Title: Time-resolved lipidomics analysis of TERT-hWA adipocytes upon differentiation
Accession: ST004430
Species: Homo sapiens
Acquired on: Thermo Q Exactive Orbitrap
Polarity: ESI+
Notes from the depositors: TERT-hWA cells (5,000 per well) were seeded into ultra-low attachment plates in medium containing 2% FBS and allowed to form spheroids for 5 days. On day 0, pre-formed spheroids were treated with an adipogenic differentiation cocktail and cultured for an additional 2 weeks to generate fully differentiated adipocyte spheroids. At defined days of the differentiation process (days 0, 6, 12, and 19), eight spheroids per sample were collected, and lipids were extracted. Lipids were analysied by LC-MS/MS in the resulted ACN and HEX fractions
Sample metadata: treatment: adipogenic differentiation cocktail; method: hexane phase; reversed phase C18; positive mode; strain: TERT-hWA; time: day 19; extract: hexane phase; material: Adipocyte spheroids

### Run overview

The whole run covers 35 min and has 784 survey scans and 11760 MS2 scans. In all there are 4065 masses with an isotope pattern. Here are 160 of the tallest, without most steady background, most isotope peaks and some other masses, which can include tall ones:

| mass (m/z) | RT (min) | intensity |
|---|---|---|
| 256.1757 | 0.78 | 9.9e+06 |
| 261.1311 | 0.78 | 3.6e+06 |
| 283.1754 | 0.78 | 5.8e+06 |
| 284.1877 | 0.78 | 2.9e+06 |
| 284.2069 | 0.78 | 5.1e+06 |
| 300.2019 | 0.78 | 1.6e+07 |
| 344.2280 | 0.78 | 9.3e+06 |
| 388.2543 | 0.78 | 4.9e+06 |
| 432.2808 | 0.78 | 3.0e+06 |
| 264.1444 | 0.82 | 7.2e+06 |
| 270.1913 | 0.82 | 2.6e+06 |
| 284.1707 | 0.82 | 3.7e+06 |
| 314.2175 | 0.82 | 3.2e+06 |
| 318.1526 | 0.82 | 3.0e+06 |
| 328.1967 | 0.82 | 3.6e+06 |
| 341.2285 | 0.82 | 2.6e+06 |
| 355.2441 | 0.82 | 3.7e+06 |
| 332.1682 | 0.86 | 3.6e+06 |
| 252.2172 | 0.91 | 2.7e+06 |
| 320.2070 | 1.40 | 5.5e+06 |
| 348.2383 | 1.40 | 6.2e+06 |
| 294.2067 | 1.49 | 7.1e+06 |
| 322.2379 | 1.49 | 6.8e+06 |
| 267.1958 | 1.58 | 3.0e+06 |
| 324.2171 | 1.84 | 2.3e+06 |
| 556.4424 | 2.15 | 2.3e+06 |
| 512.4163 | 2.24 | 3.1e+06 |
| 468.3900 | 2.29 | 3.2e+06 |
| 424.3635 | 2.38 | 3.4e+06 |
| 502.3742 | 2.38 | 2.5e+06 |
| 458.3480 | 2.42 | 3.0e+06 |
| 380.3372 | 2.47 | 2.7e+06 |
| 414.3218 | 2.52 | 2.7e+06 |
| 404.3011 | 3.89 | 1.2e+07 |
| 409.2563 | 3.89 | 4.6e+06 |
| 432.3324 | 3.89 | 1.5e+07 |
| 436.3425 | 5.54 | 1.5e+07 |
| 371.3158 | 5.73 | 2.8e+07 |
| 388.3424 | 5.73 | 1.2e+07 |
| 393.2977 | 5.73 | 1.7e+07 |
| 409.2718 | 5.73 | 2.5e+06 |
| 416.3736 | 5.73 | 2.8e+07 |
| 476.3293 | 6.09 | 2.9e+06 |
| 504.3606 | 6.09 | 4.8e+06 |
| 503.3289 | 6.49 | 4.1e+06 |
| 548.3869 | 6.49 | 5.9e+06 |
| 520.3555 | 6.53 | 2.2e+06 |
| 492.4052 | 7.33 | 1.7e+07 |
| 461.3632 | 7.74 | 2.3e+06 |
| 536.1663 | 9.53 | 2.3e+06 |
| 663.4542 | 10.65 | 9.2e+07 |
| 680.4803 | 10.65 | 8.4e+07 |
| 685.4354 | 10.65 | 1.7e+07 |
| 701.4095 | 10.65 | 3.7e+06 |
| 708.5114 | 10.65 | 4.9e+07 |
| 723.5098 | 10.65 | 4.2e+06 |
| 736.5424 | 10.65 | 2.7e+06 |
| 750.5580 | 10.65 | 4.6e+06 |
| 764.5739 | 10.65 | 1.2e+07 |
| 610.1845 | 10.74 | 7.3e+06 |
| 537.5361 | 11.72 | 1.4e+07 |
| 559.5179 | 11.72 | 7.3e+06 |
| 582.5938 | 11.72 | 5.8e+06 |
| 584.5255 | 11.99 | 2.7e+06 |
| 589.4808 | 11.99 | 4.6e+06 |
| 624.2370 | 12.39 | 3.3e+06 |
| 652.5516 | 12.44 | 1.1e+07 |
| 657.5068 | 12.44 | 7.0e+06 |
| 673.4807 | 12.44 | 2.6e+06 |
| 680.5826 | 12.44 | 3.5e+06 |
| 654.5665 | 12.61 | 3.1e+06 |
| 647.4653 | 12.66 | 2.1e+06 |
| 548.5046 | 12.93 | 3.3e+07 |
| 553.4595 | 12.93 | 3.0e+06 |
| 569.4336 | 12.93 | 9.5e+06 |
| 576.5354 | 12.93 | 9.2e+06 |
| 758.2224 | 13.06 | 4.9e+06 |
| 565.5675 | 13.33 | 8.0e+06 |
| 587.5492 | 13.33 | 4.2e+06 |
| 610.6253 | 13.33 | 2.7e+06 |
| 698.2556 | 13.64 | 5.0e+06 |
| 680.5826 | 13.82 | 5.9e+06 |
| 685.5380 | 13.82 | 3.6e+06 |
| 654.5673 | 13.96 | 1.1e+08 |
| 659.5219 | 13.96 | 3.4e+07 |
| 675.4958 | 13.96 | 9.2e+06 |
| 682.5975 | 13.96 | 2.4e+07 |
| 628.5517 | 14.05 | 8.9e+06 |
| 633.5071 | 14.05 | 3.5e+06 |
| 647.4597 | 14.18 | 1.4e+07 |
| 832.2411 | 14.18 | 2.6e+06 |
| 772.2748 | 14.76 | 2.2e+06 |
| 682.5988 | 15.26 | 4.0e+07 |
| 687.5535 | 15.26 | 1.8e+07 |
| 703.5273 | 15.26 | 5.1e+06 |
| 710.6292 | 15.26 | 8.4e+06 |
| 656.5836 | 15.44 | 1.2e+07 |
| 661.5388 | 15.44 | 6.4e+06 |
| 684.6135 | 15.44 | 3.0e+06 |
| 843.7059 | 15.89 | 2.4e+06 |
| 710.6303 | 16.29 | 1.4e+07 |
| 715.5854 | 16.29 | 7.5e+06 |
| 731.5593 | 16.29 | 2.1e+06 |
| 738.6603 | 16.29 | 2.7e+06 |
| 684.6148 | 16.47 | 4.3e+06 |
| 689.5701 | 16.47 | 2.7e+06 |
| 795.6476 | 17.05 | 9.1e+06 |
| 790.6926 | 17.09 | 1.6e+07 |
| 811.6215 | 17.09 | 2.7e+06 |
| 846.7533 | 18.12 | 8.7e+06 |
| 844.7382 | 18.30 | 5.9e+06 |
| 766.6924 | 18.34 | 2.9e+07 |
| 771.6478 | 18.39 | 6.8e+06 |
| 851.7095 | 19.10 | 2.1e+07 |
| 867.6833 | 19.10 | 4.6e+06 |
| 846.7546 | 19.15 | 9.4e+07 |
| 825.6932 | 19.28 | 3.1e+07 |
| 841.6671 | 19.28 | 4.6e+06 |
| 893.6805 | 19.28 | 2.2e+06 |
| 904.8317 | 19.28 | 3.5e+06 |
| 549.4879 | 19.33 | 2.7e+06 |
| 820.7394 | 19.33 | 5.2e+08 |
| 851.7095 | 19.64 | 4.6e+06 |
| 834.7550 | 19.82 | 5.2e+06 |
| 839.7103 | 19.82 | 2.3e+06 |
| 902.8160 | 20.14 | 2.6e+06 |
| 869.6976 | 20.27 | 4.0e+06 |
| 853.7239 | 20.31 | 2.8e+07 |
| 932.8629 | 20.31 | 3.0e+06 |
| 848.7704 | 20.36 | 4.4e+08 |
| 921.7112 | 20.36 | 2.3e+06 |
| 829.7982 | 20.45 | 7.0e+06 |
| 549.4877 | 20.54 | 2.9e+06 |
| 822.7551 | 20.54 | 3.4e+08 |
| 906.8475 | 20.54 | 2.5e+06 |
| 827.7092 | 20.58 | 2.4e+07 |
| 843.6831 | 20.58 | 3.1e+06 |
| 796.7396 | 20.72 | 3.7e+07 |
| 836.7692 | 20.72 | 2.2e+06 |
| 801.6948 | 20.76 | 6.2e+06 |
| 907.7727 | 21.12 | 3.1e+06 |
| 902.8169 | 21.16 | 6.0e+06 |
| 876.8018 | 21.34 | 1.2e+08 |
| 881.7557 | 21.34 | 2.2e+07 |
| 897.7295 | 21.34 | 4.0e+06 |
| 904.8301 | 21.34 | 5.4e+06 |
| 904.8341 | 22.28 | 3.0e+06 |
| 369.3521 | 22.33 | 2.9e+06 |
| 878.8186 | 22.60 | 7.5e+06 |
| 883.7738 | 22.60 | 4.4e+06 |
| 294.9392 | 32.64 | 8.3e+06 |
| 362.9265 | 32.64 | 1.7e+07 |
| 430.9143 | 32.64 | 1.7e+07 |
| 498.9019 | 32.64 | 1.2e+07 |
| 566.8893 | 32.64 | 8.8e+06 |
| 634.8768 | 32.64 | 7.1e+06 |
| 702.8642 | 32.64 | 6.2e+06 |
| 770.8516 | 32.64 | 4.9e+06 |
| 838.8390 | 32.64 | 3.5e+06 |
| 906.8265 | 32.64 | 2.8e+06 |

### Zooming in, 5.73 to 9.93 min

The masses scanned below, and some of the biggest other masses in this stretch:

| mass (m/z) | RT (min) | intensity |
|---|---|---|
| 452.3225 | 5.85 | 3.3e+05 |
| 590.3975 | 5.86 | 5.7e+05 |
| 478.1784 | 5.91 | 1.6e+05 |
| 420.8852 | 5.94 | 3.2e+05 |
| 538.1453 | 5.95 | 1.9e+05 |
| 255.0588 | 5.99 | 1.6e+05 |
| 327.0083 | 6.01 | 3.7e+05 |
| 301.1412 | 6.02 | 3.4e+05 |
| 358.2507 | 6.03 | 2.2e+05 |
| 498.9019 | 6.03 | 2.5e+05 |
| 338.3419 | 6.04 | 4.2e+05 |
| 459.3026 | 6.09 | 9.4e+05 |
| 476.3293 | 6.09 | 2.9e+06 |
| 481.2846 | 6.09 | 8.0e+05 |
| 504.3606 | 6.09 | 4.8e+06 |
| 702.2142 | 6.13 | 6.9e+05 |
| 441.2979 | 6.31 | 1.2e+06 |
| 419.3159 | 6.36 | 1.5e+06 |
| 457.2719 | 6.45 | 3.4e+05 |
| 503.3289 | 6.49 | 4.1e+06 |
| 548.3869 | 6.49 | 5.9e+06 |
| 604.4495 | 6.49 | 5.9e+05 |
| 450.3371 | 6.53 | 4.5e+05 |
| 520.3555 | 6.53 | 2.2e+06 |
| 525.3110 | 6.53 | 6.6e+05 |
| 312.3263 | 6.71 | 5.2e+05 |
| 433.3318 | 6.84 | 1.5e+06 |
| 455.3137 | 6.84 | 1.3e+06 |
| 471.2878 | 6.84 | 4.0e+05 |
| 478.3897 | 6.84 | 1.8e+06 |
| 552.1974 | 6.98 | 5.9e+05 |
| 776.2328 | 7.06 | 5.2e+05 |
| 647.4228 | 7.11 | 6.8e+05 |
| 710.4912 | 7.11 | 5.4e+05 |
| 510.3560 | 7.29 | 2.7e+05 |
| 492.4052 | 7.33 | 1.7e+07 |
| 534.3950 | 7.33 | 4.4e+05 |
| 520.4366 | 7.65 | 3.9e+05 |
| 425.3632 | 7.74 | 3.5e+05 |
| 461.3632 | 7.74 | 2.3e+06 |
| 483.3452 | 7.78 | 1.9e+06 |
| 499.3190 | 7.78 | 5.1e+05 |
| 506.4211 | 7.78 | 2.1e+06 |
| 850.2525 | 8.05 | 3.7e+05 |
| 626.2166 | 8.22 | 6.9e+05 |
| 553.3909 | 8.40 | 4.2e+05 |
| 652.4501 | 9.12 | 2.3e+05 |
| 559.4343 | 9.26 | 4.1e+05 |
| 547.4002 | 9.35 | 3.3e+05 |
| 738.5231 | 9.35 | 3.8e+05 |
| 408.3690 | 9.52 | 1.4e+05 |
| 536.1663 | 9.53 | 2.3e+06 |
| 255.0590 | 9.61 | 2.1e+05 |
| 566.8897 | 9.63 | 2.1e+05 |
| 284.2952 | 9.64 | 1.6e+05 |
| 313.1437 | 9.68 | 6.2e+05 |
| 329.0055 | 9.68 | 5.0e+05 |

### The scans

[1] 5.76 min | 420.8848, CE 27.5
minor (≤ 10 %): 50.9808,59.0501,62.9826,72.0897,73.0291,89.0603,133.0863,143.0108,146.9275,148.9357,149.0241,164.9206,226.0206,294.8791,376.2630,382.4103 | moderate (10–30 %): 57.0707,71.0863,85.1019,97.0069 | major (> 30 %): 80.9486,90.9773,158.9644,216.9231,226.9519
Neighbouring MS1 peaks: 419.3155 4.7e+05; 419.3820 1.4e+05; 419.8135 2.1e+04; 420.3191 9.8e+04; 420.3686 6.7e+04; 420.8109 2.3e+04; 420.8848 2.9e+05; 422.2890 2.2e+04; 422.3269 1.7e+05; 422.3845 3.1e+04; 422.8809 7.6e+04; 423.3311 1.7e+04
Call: Likely inorganic or metal-containing ion. Estimated probability 0.80.

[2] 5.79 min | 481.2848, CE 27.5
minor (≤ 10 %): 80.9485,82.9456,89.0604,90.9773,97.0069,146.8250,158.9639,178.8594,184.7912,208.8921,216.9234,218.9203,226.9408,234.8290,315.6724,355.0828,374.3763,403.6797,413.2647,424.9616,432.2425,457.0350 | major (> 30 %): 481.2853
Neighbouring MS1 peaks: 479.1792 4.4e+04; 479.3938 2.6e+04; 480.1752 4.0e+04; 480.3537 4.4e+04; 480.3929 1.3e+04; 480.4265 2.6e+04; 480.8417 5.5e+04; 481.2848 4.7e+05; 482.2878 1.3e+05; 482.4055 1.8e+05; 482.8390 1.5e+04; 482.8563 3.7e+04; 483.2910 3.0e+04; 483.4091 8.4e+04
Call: Best ion formula, uncertain: C28H43NaO3P+. Another ion of the same compound would help confirm this.

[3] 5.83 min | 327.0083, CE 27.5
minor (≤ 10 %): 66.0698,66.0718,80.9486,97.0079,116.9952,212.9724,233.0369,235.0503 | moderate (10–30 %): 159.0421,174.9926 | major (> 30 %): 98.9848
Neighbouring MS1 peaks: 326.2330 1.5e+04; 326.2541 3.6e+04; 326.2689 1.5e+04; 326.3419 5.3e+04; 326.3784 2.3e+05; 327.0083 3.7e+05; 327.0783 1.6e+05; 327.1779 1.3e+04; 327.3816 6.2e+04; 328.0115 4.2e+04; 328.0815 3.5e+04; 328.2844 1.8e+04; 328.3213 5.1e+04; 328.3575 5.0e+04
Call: Best ion formula, uncertain: C9H19Cl3O4P+.

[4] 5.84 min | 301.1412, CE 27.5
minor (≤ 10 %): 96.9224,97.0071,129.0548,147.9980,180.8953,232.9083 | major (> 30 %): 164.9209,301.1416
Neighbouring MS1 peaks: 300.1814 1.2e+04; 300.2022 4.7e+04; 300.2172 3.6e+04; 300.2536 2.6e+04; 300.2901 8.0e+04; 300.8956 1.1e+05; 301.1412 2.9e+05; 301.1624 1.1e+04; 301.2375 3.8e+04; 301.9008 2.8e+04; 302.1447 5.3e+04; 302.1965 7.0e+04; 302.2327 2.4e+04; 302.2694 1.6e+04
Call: Ion formula C16H22NaO4+; adduct and structure open. Another ion of the same compound would help confirm this. Much of the strong signal is not assigned to this ion.

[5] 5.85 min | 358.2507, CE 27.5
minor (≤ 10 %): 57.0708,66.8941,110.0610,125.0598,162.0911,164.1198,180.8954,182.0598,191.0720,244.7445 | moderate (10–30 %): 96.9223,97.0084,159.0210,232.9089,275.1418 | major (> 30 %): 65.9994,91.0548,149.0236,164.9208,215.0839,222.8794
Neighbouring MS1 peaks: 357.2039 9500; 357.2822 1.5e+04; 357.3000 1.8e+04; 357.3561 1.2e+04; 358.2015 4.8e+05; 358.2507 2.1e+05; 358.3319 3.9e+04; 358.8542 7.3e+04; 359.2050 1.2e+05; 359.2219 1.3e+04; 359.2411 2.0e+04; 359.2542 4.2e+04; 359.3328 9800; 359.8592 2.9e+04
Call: Low-mass fragments fit 125.0598 C7H9O2+, 91.0548 C7H7+. Commonly read as 91.0548 (benzyl or tropylium), though other structures fit. Formula: undetermined. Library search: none. The spectrum may be mixed.

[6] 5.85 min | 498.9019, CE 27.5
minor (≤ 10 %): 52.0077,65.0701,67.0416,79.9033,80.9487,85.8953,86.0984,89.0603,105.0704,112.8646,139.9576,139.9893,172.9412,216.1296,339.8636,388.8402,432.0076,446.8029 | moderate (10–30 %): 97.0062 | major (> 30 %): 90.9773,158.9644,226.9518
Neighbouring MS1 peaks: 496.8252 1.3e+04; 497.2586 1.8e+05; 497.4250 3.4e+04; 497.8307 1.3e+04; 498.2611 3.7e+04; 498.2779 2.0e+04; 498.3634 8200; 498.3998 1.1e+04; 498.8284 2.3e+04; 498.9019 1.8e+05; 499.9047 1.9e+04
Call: Likely salt cluster ion. Estimated probability 0.96.

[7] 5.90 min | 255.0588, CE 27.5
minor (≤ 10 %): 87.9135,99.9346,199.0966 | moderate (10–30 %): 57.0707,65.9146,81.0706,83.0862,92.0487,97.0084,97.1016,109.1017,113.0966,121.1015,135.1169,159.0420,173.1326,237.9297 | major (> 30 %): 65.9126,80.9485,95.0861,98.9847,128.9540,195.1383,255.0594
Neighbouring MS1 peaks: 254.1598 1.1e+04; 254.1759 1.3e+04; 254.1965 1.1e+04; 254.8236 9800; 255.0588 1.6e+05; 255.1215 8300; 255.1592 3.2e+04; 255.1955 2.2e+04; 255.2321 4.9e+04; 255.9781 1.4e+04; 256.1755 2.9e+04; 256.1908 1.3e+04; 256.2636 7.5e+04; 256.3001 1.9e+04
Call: Formula: undetermined. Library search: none.

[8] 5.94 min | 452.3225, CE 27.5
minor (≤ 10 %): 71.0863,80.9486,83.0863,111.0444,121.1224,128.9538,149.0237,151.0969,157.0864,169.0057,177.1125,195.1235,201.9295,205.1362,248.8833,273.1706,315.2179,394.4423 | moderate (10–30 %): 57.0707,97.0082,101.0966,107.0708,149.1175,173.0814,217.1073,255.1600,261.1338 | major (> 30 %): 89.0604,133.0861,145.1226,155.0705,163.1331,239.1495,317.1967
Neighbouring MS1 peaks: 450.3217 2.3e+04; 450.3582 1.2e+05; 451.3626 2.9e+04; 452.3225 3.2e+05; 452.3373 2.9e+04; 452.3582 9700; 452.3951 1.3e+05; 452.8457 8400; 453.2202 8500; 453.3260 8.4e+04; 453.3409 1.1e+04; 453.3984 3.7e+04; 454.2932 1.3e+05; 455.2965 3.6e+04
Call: [M+NH4]+ of C22H42O8, probably Bis[2-(2-butoxyethoxy)ethyl] hexandioate, CCCCOCCOCCOC(=O)CCCCC(=O)OCCOCCOCCCC. Estimated probability 0.72.
Chance of each structure for C22H42O8 [M+NH4]+:
- Bis[2-(2-butoxyethoxy)ethyl] hexandioate, CCCCOCCOCCOC(=O)CCCCC(=O)OCCOCCOCCCC, p=72%
- something else, p=28%
Fragment ions:
- 239.1495 = C10H23O6+
- 217.1073 = C10H17O5+
- 177.1125 = C8H17O4+
- 173.0814 = C8H13O4+
- 163.1331 = C8H19O3+
- 157.0864 = C8H13O3+
- 155.0705 = C8H11O3+
- 151.0969 = C6H15O4+
- 149.1175 = C7H17O3+
- 145.1226 = C8H17O2+
- 133.0861 = C6H13O3+
- 111.0444 = C6H7O2+
- 107.0708 = C4H11O3+
- 101.0966 = C6H13O+
- 89.0604 = C4H9O2+
- 71.0863 = C5H11+
- 57.0707 = C4H9+

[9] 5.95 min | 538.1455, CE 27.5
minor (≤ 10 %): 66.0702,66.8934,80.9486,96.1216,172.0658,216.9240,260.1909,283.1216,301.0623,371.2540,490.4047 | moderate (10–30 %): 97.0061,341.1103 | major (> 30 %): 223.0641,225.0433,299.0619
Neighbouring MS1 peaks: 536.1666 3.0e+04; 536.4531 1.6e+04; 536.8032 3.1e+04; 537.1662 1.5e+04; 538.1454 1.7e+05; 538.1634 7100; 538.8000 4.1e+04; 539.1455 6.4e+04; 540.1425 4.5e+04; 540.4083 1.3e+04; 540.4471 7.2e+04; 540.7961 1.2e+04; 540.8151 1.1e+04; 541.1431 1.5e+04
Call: Likely siloxane background ion. Estimated probability 0.95.

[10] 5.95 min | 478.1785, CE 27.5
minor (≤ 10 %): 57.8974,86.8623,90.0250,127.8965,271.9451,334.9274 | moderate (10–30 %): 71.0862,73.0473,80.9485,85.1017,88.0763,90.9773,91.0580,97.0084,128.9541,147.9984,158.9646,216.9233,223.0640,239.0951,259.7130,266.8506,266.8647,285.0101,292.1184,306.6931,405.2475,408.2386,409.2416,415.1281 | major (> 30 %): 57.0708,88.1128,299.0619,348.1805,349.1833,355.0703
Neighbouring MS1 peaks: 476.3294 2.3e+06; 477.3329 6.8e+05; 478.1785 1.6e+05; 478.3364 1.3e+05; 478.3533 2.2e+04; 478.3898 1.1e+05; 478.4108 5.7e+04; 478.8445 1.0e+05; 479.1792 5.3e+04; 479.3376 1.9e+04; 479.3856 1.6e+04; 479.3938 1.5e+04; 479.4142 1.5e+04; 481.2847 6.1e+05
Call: Low-mass fragments fit 88.1128 C5H14N+, 88.0763 C4H10NO+, 85.1017 C6H13+, 71.0862 C5H11+. Formula: undetermined. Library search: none. The spectrum may be mixed.

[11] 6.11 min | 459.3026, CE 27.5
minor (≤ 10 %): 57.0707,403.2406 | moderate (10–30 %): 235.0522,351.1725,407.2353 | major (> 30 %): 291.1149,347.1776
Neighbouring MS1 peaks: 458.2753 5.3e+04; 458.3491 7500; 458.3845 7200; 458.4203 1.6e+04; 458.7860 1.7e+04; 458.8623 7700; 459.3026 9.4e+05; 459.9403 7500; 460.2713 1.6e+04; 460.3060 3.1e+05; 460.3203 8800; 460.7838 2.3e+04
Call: This mass peaks at the same time as that of scan 2, and together they fit one molecule, C28H43O3P, as [M+Na]+ there and [M+H]+ here. Tentatively bis(2,4-ditert-butylphenyl) hydrogen phosphite, CC(C)(C)c1ccc(OP(O)Oc2ccc(C(C)(C)C)cc2C(C)(C)C)c(C(C)(C)C)c1 (C28H43O3P, [M+H]+). Estimated probability 0.60.
Chance of each structure for C28H43O3P [M+H]+:
- bis(2,4-ditert-butylphenyl) hydrogen phosphite, CC(C)(C)c1ccc(OP(O)Oc2ccc(C(C)(C)C)cc2C(C)(C)C)c(C(C)(C)C)c1, p=60%
- something else, p=40%
Fragment ions:
- 403.2406 = C24H36O3P+ (C4H8 lost)
- 347.1776 = C20H28O3P+
- 291.1149 = C16H20O3P+
- 235.0522 = C12H12O3P+
- 57.0707 = C4H9+

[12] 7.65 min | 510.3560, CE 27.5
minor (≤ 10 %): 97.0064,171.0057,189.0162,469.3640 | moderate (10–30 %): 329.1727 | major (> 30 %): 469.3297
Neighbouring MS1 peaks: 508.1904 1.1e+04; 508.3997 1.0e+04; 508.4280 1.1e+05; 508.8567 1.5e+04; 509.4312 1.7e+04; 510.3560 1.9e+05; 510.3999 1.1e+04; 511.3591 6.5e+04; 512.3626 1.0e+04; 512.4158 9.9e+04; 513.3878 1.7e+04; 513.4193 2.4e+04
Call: Candidate ion formulas, none certain: C25H53NO7P+ 0.81; C30H49NNaO4+ 0.13. If C25H53NO7P+: fragment formulas: 469.3297 C23H50O7P+, 329.1727 C13H30O7P+, 189.0162 C3H10O7P+, 171.0057 C3H8O6P+. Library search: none.

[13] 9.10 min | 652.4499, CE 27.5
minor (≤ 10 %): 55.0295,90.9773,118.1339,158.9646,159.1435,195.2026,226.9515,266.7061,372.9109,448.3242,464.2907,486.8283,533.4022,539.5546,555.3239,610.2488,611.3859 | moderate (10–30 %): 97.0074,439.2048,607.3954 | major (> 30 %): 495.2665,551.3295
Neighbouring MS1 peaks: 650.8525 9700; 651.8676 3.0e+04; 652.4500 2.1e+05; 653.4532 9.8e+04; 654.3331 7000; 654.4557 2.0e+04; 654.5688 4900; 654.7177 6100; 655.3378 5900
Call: Low-mass fragments fit 55.0295 C2H3N2+. Candidate ion formulas, none certain: C40H63NO4P+ 0.35. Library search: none.

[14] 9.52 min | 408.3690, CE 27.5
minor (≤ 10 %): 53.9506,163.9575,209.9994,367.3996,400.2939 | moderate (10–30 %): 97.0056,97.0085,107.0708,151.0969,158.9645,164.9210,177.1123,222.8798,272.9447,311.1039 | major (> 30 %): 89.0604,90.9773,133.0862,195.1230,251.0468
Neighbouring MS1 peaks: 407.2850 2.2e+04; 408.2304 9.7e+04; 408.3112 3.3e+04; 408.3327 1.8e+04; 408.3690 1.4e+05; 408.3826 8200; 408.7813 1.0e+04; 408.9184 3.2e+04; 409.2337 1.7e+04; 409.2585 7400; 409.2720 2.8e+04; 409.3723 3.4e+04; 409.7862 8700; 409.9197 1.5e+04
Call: Best ion formula, uncertain: C22H50NO5+. Estimated probability 0.64. The spectrum may be mixed.
Chance of each structure for C22H46O5 [M+NH4]+:
- 2-[2-[2-(2-tetradecoxyethoxy)ethoxy]ethoxy]ethanol, CCCCCCCCCCCCCCOCCOCCOCCOCCO, p=39%
- CCCCCCCCCCCCC(C)OCCOCCOCCOCCO (in silico), p=3%
- something else, p=58%
Fragment ions:
- 195.1230 = C8H19O5+
- 151.0969 = C6H15O4+
- 107.0708 = C4H11O3+

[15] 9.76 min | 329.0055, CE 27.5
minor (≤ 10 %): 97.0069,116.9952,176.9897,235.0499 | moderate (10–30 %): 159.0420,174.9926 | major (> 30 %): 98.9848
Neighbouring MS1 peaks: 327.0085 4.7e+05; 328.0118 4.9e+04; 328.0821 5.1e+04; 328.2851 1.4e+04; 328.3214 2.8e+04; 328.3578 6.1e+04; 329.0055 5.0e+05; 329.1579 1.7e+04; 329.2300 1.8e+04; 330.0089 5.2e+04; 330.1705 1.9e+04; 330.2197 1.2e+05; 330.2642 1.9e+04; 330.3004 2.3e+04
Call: Best ion formula, uncertain: C9H19Cl3O4P+. What was isolated is the M+2 isotope of that ion.

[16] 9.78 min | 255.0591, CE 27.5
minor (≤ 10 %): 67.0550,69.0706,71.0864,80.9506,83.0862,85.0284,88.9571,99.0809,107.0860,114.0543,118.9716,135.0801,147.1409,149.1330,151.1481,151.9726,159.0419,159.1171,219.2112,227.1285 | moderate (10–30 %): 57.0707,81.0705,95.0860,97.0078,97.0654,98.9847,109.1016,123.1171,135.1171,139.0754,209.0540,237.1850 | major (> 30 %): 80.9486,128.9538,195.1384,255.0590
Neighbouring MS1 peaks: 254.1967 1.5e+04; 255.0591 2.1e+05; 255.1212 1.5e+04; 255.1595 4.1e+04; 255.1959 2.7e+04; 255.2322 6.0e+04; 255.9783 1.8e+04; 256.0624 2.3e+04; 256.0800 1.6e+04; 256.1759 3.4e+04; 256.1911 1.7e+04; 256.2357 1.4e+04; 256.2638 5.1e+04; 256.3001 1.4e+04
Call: Mass differences fit CH2O2 to 209.0540. Low-mass fragments fit 85.0284 C4H5O2+. Formula: undetermined. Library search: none.

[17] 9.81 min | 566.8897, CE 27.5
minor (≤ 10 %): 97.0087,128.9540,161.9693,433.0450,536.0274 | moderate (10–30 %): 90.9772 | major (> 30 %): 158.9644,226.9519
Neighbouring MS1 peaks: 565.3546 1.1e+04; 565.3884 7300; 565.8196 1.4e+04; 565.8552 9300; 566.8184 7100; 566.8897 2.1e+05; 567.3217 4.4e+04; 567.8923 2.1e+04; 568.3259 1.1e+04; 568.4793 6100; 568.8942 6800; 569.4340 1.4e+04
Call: Likely salt cluster ion. Estimated probability 0.80.

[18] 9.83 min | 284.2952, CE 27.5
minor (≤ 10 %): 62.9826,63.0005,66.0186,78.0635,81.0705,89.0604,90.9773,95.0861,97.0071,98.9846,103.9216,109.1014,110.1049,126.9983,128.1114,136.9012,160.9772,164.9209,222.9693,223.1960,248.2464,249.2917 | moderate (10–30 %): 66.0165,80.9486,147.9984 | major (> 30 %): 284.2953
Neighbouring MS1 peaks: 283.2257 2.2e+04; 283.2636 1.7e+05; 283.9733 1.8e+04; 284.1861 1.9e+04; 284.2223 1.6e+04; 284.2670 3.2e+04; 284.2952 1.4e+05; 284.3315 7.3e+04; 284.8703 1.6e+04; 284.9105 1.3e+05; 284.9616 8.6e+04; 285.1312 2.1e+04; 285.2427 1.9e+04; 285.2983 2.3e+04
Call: Best ion formula, uncertain: C18H38NO+. This spectrum alone may not be enough to confirm it. The spectrum may be mixed.

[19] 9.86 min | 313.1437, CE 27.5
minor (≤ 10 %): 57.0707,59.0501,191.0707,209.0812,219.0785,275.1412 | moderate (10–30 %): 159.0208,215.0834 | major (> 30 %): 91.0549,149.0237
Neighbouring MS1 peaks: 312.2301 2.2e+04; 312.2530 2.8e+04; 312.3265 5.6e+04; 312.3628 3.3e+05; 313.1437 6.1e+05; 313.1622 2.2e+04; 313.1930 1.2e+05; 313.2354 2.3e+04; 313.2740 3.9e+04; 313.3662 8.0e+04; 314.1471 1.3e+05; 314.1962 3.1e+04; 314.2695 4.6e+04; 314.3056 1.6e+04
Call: Likely Benzyl butyl phthalate, CCCCOC(=O)c1ccccc1C(=O)OCc1ccccc1 or a close isomer (C19H20O4, [M+H]+). Estimated probability 0.83.
Fragment ions:
- 209.0812 = C11H13O4+
- 191.0707 = C11H11O3+
- 149.0237 = C8H5O3+
- 91.0549 = C7H7+

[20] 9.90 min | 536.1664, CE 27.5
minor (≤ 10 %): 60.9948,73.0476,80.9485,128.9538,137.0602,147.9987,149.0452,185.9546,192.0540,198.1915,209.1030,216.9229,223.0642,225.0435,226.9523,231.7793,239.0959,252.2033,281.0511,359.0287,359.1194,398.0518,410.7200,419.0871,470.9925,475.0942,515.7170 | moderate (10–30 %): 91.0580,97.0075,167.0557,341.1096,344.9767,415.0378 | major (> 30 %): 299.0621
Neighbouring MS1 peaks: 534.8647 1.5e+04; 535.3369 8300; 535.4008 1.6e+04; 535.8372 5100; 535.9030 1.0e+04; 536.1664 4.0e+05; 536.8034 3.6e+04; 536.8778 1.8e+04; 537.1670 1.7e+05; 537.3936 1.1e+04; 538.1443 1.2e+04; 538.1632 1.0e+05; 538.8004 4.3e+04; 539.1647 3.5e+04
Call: Likely siloxane background ion. Estimated probability 0.95.

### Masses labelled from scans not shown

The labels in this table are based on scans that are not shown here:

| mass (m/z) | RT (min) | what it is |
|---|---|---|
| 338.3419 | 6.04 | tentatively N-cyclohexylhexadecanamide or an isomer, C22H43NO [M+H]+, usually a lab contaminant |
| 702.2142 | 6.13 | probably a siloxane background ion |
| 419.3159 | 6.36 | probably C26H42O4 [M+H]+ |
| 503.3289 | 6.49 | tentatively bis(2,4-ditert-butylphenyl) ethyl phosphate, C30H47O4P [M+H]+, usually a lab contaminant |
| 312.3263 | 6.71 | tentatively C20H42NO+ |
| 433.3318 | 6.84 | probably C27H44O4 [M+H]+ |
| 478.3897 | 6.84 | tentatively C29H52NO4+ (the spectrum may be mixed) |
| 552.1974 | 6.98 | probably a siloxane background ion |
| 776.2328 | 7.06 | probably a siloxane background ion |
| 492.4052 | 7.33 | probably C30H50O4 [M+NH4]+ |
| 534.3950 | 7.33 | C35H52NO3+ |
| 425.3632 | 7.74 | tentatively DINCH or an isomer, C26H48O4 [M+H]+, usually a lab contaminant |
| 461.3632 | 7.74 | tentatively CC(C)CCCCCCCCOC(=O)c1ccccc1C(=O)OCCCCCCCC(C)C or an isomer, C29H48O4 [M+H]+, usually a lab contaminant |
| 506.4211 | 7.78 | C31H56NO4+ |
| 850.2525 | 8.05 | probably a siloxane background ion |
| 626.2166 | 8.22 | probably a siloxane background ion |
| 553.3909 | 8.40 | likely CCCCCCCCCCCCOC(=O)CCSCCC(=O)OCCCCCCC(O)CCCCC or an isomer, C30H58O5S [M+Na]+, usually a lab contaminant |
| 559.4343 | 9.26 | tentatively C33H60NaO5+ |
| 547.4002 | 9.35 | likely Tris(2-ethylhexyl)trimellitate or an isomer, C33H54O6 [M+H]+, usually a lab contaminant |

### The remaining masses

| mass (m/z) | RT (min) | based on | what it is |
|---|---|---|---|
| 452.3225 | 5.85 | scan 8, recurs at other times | likely Bis[2-(2-butoxyethoxy)ethyl] hexandioate, C22H42O8 [M+NH4]+, usually a lab contaminant (perhaps background, or a peak's tail) |
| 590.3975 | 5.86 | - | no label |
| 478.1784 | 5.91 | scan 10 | no label |
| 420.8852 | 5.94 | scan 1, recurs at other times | probably an inorganic or metal-containing ion (perhaps background, or a peak's tail) |
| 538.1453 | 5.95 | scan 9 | probably a siloxane background ion |
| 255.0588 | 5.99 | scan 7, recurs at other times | no label (perhaps background, or a peak's tail) |
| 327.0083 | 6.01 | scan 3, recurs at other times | tentatively C9H19Cl3O4P+ (perhaps background, or a peak's tail) |
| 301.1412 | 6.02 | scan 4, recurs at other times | probably C16H22NaO4+ (the spectrum may be mixed) (perhaps background, or a peak's tail) |
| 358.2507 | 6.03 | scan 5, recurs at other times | no label (perhaps background, or a peak's tail) |
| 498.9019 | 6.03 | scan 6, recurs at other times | probably a salt cluster ion (perhaps background, or a peak's tail) |
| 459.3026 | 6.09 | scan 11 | tentatively bis(2,4-ditert-butylphenyl) hydrogen phosphite, C28H43O3P [M+H]+, usually a lab contaminant |
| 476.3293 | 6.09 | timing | probably [M+NH4]+ of the molecule that gives 459.3026 (C28H43O3P), usually a lab contaminant |
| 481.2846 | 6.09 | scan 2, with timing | probably [M+Na]+ of the molecule that gives 459.3026 (C28H43O3P), usually a lab contaminant |
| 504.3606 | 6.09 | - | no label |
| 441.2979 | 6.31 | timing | probably [M+Na]+ of the molecule that gives 419.3159 (C26H42O4) |
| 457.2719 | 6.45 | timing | probably [M+K]+ of the molecule that gives 419.3159 (C26H42O4) |
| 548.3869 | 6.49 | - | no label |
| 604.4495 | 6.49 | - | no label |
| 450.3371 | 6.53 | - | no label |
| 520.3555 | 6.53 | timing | probably [M+NH4]+ of the molecule that gives 503.3289 (tentatively bis(2,4-ditert-butylphenyl) ethyl phosphate), usually a lab contaminant |
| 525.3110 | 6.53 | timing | probably [M+Na]+ of the molecule that gives 503.3289 (tentatively bis(2,4-ditert-butylphenyl) ethyl phosphate), usually a lab contaminant |
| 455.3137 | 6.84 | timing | probably [M+Na]+ of the molecule that gives 433.3318 (C27H44O4) |
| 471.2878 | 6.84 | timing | probably [M+K]+ of the molecule that gives 433.3318 (C27H44O4) |
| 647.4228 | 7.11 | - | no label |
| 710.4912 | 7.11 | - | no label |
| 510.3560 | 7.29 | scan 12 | no label |
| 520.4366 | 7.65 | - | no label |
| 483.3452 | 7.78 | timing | probably [M+Na]+ of the molecule that gives 461.3632 (C29H48O4), usually a lab contaminant |
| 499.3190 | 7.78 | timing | probably [M+K]+ of the molecule that gives 461.3632 (C29H48O4), usually a lab contaminant |
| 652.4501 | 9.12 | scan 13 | no label |
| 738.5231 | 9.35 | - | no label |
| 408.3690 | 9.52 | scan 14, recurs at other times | tentatively C22H50NO5+ (the spectrum may be mixed) (perhaps background, or a peak's tail) |
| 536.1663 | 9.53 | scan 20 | probably a siloxane background ion |
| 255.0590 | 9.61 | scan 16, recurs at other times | no label (perhaps background, or a peak's tail) |
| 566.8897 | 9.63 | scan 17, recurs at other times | probably a salt cluster ion (perhaps background, or a peak's tail) |
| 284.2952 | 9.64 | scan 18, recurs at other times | tentatively C18H38NO+ (the spectrum may be mixed) (perhaps background, or a peak's tail) |
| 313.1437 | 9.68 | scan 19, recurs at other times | likely Benzyl butyl phthalate or an isomer, C19H20O4 [M+H]+, usually a lab contaminant (perhaps background, or a peak's tail) |
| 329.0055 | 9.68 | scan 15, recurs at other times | perhaps an isotope peak of C9H19Cl3O4P+ (perhaps background, or a peak's tail) |

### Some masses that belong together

- At 6.09 min, 3 masses probably come from one molecule, tentatively bis(2,4-ditert-butylphenyl) hydrogen phosphite (C28H43O3P), usually a lab contaminant: 459.3026 [M+H]+, 481.2846 [M+Na]+ and 476.3293 [M+NH4]+.
- At 6.36 min, 3 masses probably come from one molecule, C26H42O4: 419.3159 [M+H]+, 441.2979 [M+Na]+ and 457.2719 [M+K]+.
- At 6.49 min, 3 masses probably come from one molecule, tentatively bis(2,4-ditert-butylphenyl) ethyl phosphate (C30H47O4P), usually a lab contaminant: 503.3289 [M+H]+, 525.3110 [M+Na]+ and 520.3555 [M+NH4]+.
- At 6.84 min, 3 masses probably come from one molecule, C27H44O4: 433.3318 [M+H]+, 455.3137 [M+Na]+ and 471.2878 [M+K]+.
- At 7.74 min, 3 masses probably come from one molecule, tentatively CC(C)CCCCCCCCOC(=O)c1ccccc1C(=O)OCCCCCCCC(C)C or an isomer (C29H48O4), usually a lab contaminant: 461.3632 [M+H]+, 483.3452 [M+Na]+ and 499.3190 [M+K]+.